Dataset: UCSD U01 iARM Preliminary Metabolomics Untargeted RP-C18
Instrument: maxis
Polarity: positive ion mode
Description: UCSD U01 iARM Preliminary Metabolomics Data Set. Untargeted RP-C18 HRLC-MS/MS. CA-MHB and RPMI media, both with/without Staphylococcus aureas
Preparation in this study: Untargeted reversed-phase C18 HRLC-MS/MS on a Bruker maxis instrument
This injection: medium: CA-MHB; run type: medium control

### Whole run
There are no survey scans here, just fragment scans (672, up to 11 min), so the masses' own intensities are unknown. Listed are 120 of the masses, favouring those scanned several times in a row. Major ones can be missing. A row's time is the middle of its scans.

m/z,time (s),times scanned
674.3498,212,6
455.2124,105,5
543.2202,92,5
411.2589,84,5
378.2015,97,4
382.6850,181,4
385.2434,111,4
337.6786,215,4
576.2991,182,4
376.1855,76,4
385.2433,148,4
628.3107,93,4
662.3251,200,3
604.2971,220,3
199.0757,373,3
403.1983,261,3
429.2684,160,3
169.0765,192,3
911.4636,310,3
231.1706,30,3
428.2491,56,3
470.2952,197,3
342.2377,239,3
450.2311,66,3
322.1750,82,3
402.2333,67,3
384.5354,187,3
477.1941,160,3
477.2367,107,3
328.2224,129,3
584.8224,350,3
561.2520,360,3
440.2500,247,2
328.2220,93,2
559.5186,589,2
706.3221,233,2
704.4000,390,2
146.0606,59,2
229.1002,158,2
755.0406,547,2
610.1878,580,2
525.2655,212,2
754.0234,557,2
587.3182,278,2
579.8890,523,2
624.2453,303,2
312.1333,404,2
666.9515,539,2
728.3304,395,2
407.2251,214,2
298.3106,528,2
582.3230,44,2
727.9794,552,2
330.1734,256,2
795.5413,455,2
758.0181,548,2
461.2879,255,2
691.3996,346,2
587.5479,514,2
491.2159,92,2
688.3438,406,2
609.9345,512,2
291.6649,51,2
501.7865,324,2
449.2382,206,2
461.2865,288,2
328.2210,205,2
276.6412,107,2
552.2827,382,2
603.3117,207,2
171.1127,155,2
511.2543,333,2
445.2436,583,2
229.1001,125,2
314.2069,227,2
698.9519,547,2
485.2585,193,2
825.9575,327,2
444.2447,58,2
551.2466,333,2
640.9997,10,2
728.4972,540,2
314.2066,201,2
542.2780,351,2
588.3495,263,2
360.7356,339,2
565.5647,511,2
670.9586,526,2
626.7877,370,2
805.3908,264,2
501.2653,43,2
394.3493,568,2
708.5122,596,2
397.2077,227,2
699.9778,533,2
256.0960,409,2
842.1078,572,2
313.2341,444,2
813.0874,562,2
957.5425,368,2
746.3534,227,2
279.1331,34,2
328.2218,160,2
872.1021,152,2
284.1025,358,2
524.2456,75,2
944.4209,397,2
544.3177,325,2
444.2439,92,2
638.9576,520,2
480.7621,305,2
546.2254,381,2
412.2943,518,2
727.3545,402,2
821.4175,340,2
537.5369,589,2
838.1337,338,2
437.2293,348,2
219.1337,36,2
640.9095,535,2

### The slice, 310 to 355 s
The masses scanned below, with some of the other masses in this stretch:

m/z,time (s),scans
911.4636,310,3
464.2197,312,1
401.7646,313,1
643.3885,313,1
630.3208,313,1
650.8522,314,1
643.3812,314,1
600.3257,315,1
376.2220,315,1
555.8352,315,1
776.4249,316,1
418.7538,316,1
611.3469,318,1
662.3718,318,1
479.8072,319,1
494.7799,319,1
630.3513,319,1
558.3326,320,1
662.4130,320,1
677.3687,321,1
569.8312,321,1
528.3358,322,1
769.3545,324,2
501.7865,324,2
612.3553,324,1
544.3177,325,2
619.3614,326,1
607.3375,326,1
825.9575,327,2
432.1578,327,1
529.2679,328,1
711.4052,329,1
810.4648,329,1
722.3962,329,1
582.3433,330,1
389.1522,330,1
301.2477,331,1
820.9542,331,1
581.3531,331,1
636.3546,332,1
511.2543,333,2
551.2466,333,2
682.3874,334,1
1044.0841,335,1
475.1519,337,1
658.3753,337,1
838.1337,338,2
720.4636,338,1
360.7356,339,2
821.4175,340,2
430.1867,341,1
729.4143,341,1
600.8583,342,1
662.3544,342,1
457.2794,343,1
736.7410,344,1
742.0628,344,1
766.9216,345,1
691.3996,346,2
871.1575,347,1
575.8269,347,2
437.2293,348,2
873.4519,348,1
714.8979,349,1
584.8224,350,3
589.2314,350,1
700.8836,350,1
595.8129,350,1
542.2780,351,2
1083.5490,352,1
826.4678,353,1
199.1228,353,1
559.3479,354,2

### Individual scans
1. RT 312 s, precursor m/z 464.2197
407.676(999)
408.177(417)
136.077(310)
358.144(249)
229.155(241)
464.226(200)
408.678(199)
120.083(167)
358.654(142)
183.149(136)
Unknown.

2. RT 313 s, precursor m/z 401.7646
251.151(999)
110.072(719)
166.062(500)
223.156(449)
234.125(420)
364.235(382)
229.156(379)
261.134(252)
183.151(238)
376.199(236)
Not annotated.

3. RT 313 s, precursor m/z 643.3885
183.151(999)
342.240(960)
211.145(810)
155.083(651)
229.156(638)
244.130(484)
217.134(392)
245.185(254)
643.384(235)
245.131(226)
Ion C33H51N6O7+, likely [M+H]+ of C33H50N6O7; structure open. (p = 0.83). Likely class: Polypeptides.
Ranked candidates for C33H50N6O7 [M+H]+: CCC(C)C(NC(=O)C(NC(=O)C1CCCN1C(=O)C(Cc1ccccc1)NC(=O)C1CCCN1C(=O)CN)C(C)CC)C(=O)O (0.09) | CCC(C)C(NC(=O)C1CCCN1C(=O)C(Cc1ccccc1)NC(=O)C1CCCN1C(=O)CN)C(=O)NC(CC(C)C)C(=O)O (0.03) | none of these (0.88)
Assigned peaks: m/z 155.083 C7H11N2O2+ | m/z 183.151 C10H19N2O+ | m/z 211.145 C11H19N2O2+ | m/z 217.134 C13H17N2O+ | m/z 229.156 C11H21N2O3+ | m/z 244.130 C10H18N3O4+ | m/z 245.185 C12H25N2O3+ | m/z 643.384 C33H51N6O7+ precursor

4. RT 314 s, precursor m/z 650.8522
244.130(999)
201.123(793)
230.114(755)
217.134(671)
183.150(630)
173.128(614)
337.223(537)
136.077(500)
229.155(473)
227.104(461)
Unknown.

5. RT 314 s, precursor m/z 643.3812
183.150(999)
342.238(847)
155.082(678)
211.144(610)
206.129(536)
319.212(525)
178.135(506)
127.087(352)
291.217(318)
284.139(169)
Ion C33H51N6O7+, likely [M+H]+ of C33H50N6O7; structure open. (p = 0.83). Likely class: Polypeptides.
Ranked candidates for C33H50N6O7 [M+H]+: CCC(C)C(NC(=O)C(NC(=O)C1CCCN1C(=O)C(Cc1ccccc1)NC(=O)C1CCCN1C(=O)CN)C(C)CC)C(=O)O (0.09) | CCC(C)C(NC(=O)C1CCCN1C(=O)C(Cc1ccccc1)NC(=O)C1CCCN1C(=O)CN)C(=O)NC(CC(C)C)C(=O)O (0.03) | none of these (0.88)
Assigned peaks: m/z 127.087 C6H11N2O+ | m/z 155.082 C7H11N2O2+ | m/z 178.135 C10H16N3+ | m/z 183.150 C10H19N2O+ | m/z 206.129 C11H16N3O+ | m/z 211.144 C11H19N2O2+

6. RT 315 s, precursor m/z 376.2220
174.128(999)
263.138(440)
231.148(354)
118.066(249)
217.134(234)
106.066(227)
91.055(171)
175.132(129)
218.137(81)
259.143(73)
Best ion formula, uncertain: C20H30N3O4+. (p = 0.88). Likely class: Carboxylic acids and derivatives.
Assigned peaks: m/z 91.055 C7H7+ | m/z 106.066 C7H8N+ | m/z 118.066 C8H8N+ | m/z 174.128 C12H16N+ | m/z 217.134 C13H17N2O+ | m/z 259.143 C15H19N2O2+ | m/z 263.138 C14H19N2O3+

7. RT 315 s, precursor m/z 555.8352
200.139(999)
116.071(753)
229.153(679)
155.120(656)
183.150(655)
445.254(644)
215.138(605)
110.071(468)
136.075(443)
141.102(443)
Small ions: 116.071 C5H10NO2+.

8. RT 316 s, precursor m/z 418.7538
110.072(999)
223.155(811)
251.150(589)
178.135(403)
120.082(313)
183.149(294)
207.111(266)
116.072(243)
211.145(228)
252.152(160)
Small ions: 120.082 C8H10N+, 116.072 C5H10NO2+. Often a marker: 120.082 (phenylalanine immonium); isomers are possible.

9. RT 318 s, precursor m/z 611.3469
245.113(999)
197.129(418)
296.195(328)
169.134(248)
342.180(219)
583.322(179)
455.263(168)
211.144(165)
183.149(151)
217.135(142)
Neutral losses: C2H4 to 583.322.

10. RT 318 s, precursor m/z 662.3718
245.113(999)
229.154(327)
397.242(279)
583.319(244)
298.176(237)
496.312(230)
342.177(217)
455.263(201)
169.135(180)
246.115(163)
No annotation.

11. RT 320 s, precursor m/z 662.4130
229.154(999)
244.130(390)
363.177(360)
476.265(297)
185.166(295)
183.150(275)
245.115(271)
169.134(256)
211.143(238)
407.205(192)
No annotation.

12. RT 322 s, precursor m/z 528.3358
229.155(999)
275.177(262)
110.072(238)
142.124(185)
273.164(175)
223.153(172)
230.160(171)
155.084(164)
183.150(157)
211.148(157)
Unassigned.

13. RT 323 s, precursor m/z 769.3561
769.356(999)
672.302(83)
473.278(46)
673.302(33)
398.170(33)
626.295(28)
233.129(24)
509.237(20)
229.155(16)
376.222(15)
Ion C39H50N6NaO9+, likely [M+Na]+ of C39H50N6O9; structure open. This ion alone may not settle the call. (p = 0.84)

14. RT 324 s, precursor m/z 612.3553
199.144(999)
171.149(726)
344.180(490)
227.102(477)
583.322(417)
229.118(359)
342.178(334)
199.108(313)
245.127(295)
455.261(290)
Unassigned.

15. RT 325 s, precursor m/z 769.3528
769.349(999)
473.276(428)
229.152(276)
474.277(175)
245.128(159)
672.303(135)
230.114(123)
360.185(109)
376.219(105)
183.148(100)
Ion C39H50N6NaO9+, likely [M+Na]+ of C39H50N6O9; structure open. This ion alone may not settle the call. (p = 0.83).
Assigned peaks: m/z 229.152 C9H22N2NaO3+ | m/z 769.349 C39H50N6NaO9+ precursor

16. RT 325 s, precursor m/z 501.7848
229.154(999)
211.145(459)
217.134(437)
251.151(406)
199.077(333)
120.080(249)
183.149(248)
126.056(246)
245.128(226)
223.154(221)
No confident match or formula.

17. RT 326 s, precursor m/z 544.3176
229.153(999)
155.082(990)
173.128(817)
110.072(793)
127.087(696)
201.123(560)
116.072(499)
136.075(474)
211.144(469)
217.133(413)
Small ions: 116.072 C5H10NO2+.

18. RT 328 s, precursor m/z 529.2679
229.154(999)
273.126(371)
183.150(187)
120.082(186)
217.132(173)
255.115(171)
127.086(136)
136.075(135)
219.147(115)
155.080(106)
Best ion formula, uncertain: C27H37N4O7+. This ion alone may not settle the call. (p = 0.54).
Assigned peaks: m/z 120.082 C8H10N+ | m/z 127.086 C6H11N2O+ | m/z 136.075 C8H10NO+ | m/z 155.080 C7H11N2O2+ | m/z 183.150 C10H19N2O+ | m/z 219.147 C8H19N4O3+ | m/z 229.154 C11H21N2O3+

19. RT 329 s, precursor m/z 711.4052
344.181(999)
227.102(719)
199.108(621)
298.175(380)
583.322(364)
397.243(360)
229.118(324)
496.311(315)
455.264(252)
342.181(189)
No annotation.

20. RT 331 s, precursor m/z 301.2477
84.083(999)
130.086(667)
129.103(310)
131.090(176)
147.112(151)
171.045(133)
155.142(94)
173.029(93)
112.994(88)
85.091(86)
[M+H]+ of C16H32N2O3; probably Lys-C10:0, CCCCCCCCCC(=O)NC(CCCCN)C(=O)O or a near isomer. (p = 0.75). Likely class: Carboxylic acids and derivatives.
Ranked candidates for C16H32N2O3 [M+H]+: Lys-C10:0, CCCCCCCCCC(=O)NC(CCCCN)C(=O)O (0.43) | none of these (0.57)
Assigned peaks: m/z 84.083 C5H10N+ | m/z 129.103 C6H13N2O+ | m/z 130.086 C6H12NO2+ | m/z 147.112 C6H15N2O2+ | m/z 155.142 C10H19O+

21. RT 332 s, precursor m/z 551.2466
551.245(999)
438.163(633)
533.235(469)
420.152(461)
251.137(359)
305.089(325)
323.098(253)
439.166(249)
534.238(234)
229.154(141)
Ion C27H36N4NaO7+, likely [M+Na]+ of C27H36N4O7; structure open. This scan alone may not settle the call. (p = 0.77).
Assigned peaks: m/z 420.152 C21H23N3NaO5+ | m/z 533.235 C27H34N4NaO6+ (loss of H2O) | m/z 551.245 C27H36N4NaO7+ precursor

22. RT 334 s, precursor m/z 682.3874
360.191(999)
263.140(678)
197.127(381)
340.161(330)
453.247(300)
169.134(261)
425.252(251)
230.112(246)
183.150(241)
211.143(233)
No confident match or formula.

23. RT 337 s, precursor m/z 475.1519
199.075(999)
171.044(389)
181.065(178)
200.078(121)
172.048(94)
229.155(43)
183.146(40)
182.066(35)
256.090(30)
Unassigned.

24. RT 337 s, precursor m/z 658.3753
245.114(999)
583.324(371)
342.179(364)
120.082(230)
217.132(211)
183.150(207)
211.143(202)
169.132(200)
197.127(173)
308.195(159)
Small ions: 120.082 C8H10N+. Often a marker: 120.082 (phenylalanine immonium); isomers are possible.

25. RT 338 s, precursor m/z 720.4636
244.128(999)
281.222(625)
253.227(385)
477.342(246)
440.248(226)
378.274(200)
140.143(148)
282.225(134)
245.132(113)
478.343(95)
Small ions: 140.143 C9H18N+.

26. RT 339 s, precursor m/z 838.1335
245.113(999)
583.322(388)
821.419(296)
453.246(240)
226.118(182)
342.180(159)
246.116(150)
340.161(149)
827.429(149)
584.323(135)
Unknown.

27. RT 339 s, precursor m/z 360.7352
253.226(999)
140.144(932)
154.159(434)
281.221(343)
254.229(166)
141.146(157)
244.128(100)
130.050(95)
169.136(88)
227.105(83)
Small ions: 154.159 C10H20N+, 140.144 C9H18N+.

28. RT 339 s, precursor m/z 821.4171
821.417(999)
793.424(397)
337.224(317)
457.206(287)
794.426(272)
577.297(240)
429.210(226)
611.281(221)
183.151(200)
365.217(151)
Ion C41H57N8O10+, likely [M+H]+ of C41H56N8O10; structure open. This scan alone may not settle the call. (p = 0.75).
Assigned peaks: m/z 183.151 C10H19N2O+ | m/z 793.424 C40H57N8O9+ (loss of CO) | m/z 821.417 C41H57N8O10+ precursor

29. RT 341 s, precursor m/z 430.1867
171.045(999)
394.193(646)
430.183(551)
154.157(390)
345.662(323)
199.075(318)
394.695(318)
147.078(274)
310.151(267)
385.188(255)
Unknown.

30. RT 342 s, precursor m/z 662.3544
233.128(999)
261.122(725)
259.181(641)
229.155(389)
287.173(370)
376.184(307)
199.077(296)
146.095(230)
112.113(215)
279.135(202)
Small ions: 112.113 C7H14N+.

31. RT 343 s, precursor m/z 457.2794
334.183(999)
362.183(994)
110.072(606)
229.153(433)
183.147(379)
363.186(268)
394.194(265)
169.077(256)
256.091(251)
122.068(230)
Unknown.

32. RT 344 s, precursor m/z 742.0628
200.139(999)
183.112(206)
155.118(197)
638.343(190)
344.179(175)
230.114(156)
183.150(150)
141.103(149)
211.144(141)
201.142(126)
Unassigned.

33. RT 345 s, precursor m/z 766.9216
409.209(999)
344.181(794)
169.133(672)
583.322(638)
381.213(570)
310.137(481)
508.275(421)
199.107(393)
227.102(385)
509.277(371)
No annotation.

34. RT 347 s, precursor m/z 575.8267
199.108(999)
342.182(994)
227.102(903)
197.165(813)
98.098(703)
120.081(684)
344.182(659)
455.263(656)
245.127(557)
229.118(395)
Small ions: 98.098 C6H12N+.

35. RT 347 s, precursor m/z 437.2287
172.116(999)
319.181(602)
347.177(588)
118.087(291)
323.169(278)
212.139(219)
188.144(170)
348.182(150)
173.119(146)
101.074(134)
Small ions: 118.087 C5H12NO2+.

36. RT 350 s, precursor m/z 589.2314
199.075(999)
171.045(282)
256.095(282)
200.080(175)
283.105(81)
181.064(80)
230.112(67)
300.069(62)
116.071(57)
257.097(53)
Small ions: 116.071 C5H10NO2+. Tentative formulas, best first: C28H37N4O8S+ 0.44.

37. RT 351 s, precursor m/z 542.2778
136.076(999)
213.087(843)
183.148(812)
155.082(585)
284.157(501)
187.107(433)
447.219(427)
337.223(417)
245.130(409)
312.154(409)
No annotation.

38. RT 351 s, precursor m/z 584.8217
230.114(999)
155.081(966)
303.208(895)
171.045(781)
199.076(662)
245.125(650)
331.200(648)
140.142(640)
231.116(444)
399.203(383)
Small ions: 140.142 C9H18N+.

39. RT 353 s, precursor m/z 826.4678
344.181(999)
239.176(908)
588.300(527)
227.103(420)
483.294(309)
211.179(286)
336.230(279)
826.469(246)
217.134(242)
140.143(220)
Ion C42H64N7O10+, likely [M+H]+ of C42H63N7O10; structure open. (p = 0.82). Likely class: Carboxylic acids and derivatives.
Assigned peaks: m/z 140.143 C9H18N+ | m/z 217.134 C13H17N2O+ | m/z 239.176 C13H23N2O2+ | m/z 826.469 C42H64N7O10+ precursor

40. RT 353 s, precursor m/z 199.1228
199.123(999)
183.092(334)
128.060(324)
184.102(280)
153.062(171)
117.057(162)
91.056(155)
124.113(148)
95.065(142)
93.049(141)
The ion is C13H15N2+. This scan alone may not settle the call. Some main peaks are unassigned, so the spectrum may be mixed.

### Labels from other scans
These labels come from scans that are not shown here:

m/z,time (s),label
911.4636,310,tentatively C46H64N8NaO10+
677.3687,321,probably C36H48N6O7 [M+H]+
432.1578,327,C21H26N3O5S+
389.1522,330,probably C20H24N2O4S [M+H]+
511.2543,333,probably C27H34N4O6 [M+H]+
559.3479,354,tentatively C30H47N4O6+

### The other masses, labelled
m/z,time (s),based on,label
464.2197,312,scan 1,no label
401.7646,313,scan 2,no label
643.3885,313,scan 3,probably C33H50N6O7 [M+H]+
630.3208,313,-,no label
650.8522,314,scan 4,no label
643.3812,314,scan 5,probably C33H50N6O7 [M+H]+
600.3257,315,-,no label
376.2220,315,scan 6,tentatively C20H30N3O4+
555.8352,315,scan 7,no label
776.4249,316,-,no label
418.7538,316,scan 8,no label
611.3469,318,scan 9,no label
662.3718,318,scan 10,no label
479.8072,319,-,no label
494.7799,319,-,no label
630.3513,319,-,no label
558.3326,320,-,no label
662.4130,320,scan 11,no label
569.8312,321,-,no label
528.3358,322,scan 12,no label
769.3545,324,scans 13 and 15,probably C39H50N6O9 [M+Na]+
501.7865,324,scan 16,no label
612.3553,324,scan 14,no label
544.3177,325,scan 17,no label
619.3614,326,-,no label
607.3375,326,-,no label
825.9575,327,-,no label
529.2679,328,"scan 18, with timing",probably [M+H]+ of the molecule that gives 551.2466 (C27H36N4O7)
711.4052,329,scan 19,no label
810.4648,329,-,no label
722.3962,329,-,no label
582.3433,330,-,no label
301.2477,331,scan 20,"likely Lys-C10:0 or an isomer, C16H32N2O3 [M+H]+"
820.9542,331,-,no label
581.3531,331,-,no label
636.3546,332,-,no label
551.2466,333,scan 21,probably C27H36N4O7 [M+Na]+
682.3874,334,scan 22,no label
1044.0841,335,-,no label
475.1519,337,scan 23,no label
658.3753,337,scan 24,no label
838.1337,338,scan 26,no label
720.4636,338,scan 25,no label
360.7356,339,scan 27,no label
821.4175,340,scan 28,probably C41H56N8O10 [M+H]+
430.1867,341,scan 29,no label
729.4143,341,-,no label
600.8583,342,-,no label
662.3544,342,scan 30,no label
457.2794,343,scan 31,no label
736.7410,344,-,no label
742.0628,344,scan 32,no label
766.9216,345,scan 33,no label
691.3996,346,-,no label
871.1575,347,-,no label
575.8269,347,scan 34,no label
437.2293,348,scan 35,no label
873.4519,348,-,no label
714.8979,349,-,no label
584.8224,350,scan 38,no label
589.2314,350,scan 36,no label
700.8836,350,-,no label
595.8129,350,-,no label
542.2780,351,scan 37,no label
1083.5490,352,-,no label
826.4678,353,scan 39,probably C42H63N7O10 [M+H]+
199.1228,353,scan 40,probably C13H15N2+ (the spectrum may be mixed)

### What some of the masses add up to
- At 333 s, 2 masses probably come from one molecule, C27H36N4O7: 551.2466 [M+Na]+ and 529.2679 [M+H]+.